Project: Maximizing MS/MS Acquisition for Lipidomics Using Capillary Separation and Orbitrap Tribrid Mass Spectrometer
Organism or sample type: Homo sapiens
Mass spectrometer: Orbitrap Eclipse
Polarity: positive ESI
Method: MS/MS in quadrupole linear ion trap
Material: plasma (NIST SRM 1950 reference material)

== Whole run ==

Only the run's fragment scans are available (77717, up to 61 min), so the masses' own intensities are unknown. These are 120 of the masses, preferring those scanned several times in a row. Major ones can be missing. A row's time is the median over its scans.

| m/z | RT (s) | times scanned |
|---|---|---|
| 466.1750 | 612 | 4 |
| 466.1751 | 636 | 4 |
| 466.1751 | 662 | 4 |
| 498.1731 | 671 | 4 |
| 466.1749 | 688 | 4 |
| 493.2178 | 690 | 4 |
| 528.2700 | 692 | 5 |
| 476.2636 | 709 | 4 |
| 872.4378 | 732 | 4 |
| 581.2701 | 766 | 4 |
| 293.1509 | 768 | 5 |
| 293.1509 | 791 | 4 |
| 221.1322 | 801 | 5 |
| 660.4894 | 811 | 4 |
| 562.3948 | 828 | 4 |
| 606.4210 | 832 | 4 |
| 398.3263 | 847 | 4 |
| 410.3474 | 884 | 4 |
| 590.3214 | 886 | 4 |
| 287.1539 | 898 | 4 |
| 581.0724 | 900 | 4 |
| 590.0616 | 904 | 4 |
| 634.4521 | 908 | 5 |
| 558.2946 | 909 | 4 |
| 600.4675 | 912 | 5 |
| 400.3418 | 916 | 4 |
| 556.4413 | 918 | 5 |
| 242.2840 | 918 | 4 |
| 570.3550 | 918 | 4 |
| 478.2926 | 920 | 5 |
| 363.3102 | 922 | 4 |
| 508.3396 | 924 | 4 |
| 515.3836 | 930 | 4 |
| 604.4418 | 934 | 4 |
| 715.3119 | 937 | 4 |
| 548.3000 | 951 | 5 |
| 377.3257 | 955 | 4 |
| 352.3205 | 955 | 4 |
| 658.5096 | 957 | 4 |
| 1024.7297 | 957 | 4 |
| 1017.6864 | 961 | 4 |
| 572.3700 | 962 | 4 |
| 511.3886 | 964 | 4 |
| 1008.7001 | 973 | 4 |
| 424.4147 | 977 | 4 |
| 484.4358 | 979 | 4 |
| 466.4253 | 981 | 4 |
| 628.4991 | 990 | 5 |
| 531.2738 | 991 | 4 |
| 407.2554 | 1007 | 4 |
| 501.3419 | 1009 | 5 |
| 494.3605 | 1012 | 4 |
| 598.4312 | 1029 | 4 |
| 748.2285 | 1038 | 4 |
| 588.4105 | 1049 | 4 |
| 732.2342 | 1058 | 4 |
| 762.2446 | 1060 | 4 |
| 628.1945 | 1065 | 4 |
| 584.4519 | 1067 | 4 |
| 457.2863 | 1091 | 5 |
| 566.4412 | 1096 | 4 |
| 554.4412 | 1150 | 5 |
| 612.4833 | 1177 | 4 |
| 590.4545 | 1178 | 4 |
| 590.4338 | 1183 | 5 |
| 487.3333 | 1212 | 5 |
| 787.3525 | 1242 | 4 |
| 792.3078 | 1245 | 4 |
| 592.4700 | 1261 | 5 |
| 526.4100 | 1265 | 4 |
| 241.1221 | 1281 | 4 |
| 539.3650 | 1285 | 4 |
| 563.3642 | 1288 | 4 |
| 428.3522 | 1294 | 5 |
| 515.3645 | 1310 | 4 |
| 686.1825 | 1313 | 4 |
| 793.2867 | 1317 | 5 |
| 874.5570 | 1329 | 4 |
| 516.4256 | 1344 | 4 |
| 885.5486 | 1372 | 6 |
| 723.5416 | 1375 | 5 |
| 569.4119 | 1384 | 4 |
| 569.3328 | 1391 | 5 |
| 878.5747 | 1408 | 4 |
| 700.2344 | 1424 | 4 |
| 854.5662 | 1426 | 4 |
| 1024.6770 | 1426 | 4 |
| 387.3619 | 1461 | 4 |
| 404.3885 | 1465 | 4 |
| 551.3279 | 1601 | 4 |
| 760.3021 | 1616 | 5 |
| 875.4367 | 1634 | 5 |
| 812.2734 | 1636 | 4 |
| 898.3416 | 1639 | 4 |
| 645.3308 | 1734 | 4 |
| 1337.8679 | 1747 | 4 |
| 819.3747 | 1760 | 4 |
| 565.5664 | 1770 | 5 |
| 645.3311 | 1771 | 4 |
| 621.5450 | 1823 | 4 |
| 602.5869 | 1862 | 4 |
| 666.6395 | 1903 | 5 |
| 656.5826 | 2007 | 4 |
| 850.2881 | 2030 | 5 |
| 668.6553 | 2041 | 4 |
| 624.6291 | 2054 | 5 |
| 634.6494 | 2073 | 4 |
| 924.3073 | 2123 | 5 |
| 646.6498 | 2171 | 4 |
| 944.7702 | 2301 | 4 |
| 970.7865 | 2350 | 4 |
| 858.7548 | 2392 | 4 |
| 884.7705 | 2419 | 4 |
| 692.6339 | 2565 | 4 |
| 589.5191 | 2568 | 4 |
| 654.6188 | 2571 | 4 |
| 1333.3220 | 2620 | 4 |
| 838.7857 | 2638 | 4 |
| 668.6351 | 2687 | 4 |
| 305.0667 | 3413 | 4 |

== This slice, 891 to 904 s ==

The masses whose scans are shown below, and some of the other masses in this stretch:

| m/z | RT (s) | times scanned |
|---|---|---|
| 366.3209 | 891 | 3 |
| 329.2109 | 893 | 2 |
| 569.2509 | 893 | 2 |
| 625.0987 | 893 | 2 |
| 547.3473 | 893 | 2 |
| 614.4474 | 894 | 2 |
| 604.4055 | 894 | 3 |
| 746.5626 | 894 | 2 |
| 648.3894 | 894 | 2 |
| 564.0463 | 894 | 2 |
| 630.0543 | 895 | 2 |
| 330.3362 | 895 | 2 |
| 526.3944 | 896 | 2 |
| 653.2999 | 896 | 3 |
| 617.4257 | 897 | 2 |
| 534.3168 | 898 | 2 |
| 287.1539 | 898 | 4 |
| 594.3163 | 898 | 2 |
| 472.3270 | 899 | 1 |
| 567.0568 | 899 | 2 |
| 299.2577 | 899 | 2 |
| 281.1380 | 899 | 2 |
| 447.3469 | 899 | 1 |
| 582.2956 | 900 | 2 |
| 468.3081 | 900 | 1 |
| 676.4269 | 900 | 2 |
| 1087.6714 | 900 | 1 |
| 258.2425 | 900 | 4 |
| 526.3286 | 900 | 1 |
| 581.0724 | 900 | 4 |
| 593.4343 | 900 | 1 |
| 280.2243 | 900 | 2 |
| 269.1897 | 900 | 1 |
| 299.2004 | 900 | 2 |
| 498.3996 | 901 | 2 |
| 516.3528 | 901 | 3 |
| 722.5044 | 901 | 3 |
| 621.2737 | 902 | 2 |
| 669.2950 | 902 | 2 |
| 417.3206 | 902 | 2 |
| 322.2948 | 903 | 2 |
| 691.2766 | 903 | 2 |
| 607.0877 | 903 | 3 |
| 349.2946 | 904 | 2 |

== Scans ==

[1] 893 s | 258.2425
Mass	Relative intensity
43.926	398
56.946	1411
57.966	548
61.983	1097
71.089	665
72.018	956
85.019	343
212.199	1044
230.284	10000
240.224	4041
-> Composition C15H32NO2+; not identified further. A better scan would help confirm this. Much of the strong signal is not assigned to this ion.

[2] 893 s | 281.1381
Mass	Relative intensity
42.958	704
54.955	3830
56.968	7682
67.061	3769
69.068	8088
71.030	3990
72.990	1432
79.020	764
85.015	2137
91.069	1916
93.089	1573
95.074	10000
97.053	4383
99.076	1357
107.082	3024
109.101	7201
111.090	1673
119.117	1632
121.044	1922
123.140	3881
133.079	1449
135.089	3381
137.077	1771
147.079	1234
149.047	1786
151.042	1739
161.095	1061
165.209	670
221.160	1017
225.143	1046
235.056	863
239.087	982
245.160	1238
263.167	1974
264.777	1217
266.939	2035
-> Mass differences fit HCl to 245.160.

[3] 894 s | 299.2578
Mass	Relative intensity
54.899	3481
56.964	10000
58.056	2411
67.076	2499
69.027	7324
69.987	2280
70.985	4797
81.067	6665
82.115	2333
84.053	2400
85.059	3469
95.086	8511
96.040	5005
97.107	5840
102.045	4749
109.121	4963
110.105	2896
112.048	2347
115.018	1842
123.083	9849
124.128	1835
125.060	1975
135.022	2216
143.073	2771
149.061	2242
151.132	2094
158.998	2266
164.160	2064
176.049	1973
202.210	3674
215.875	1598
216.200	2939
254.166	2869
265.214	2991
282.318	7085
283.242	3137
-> Best ion formula, uncertain: C18H35O3+. Much of the strong signal is not assigned to this ion.

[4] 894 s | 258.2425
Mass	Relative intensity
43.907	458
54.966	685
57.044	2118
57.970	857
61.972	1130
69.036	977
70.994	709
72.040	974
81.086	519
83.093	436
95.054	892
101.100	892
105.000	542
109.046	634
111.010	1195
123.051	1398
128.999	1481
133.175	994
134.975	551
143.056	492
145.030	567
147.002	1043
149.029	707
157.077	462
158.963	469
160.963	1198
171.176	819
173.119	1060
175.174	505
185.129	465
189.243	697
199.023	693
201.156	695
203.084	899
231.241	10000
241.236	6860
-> Best ion formula, uncertain: C15H32NO2+. Much of the strong signal is not assigned to this ion.

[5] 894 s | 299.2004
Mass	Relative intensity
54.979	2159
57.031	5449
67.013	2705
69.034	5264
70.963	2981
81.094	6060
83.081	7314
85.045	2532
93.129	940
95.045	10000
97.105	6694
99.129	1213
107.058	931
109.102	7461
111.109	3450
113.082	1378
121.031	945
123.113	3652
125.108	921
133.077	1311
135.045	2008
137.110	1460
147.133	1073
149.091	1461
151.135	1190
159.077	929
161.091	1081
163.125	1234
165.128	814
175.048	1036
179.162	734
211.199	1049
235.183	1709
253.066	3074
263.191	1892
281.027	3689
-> Mass differences fit CH2O2 + H2O to 235.183.

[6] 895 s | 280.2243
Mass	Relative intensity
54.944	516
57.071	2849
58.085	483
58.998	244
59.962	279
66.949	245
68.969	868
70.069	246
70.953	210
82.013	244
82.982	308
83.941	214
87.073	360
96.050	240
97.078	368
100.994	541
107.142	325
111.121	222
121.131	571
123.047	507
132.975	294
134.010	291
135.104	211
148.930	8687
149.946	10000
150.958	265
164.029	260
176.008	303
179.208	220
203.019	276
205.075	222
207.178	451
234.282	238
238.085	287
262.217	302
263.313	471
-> Best ion formula, uncertain: C15H31NNaO2+. Another ion of the same compound would help confirm this. Much of the strong signal is not assigned to this ion.

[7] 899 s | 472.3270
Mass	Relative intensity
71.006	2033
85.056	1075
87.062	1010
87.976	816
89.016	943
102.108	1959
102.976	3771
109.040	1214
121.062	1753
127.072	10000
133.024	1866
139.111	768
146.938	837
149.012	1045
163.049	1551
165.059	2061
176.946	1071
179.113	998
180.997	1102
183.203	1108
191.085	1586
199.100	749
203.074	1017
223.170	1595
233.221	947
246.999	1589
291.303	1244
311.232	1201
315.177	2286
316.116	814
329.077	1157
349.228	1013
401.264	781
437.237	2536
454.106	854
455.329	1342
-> Composition C25H46NO7+; not identified further. A better scan would help confirm this. Much of the strong signal is not assigned to this ion.

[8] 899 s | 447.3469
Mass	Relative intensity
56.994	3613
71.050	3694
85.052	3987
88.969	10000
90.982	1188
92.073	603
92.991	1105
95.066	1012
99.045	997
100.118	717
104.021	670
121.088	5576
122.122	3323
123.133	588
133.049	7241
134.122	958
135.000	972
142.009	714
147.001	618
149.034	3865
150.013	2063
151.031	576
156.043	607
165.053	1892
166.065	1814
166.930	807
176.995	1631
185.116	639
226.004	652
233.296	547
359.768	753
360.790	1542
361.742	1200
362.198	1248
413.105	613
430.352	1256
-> Best ion formula, uncertain: C28H47O4+. Much of the strong signal is not assigned to this ion.

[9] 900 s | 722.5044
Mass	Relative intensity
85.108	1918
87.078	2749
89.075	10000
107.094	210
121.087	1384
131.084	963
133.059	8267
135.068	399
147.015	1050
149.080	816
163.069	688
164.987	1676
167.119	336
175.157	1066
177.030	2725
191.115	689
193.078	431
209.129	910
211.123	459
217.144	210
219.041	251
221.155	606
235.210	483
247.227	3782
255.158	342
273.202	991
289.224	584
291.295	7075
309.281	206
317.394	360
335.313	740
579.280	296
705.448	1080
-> Composition C37H72NO12+; not identified further. A better scan would help confirm this. Much of the strong signal is not assigned to this ion.

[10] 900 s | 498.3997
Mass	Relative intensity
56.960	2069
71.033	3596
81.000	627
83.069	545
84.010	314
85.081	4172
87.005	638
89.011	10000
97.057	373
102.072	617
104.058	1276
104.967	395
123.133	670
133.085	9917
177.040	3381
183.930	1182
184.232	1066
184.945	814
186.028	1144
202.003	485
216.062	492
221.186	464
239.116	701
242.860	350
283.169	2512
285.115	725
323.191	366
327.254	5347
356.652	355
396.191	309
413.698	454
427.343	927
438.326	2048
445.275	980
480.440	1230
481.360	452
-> Composition C25H56NO8+; not identified further. A better scan would help confirm this.

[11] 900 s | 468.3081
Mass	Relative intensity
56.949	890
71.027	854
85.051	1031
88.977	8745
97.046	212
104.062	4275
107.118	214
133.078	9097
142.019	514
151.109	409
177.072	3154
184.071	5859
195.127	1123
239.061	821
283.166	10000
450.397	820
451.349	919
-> Best ion formula, uncertain: C22H47NO7P+. Likely class: Glycerophospholipids.
Assigned peaks: 283.166: C12H28O5P+

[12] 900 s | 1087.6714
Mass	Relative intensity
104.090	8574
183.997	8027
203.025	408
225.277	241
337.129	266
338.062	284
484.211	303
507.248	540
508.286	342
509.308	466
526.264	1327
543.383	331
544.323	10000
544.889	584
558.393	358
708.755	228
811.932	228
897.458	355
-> Composition C56H101N2O14P2+; not identified further. A better scan would help confirm this. Much of the strong signal is not assigned to this ion.

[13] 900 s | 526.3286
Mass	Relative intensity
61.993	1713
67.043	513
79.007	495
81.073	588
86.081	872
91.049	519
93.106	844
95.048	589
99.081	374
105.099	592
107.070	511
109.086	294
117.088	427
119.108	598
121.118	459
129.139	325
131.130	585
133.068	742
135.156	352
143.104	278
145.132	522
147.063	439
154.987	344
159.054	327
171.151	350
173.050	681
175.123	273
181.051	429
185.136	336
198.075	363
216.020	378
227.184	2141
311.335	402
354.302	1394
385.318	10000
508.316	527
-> Best ion formula, uncertain: C28H49NO6P+. Another ion of the same compound would help confirm this.

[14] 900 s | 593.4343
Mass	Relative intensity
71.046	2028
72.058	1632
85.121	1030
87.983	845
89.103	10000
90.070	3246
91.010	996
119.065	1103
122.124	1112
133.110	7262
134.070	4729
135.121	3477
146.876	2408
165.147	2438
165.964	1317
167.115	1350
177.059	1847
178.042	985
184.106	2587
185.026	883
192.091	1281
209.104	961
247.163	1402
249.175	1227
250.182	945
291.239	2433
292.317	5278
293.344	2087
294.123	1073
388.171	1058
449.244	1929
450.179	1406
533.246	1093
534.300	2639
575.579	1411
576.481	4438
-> No annotation.

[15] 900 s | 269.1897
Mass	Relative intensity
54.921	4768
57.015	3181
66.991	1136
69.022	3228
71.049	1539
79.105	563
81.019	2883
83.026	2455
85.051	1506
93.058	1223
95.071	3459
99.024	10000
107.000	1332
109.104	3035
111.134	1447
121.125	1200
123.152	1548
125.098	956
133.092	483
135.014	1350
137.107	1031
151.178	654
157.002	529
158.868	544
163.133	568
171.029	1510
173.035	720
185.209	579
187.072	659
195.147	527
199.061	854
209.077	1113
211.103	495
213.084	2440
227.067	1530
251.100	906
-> Not annotated.

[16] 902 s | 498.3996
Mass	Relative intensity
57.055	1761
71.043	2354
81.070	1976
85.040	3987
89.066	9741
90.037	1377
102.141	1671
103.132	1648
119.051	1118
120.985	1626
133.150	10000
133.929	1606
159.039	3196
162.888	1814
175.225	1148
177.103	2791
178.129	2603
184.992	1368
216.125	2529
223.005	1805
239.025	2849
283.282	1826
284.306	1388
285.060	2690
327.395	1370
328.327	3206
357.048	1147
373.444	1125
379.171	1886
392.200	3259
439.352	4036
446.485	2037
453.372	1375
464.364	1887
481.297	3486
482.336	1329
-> Composition C25H56NO8+; not identified further. A better scan would help confirm this. Much of the strong signal is not assigned to this ion.

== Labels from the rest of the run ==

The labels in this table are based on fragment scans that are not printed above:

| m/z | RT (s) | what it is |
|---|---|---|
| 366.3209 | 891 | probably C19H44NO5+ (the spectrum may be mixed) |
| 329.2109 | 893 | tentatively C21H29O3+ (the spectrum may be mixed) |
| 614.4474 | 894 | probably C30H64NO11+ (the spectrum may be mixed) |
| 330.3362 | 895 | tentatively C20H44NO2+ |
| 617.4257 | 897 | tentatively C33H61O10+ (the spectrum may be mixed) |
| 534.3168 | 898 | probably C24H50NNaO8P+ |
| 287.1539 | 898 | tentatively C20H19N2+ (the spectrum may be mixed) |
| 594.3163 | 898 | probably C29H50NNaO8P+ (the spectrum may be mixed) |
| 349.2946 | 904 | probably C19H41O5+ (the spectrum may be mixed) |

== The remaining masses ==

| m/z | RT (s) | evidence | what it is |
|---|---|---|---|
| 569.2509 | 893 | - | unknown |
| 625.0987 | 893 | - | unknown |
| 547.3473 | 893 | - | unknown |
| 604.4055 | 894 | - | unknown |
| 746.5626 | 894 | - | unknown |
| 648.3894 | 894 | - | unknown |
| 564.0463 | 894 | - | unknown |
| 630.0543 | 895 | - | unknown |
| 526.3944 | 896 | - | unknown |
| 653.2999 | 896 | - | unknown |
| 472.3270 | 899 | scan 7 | probably C25H46NO7+ (the spectrum may be mixed) |
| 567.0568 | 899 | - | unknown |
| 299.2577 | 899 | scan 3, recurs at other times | tentatively C18H35O3+ (the spectrum may be mixed) (perhaps background, or a peak's tail) |
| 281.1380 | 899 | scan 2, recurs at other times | unknown (perhaps background, or a peak's tail) |
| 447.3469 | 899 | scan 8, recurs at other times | tentatively C28H47O4+ (the spectrum may be mixed) (perhaps background, or a peak's tail) |
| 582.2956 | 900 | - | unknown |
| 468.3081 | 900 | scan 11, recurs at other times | tentatively C22H47NO7P+ (perhaps background, or a peak's tail) |
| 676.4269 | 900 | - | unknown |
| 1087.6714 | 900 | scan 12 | probably C56H101N2O14P2+ (the spectrum may be mixed) |
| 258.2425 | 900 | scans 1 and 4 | probably C15H32NO2+ (the spectrum may be mixed) |
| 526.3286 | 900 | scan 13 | tentatively C28H49NO6P+ |
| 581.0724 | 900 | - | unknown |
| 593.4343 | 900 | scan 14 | unknown |
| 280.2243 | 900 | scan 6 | tentatively C15H31NNaO2+ (the spectrum may be mixed) |
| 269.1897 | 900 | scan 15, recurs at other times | unknown (perhaps background, or a peak's tail) |
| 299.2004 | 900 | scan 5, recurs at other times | unknown (perhaps background, or a peak's tail) |
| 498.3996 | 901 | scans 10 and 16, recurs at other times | probably C25H56NO8+ (perhaps background, or a peak's tail) |
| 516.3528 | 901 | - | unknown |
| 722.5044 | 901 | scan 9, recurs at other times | probably C37H72NO12+ (the spectrum may be mixed) (perhaps background, or a peak's tail) |
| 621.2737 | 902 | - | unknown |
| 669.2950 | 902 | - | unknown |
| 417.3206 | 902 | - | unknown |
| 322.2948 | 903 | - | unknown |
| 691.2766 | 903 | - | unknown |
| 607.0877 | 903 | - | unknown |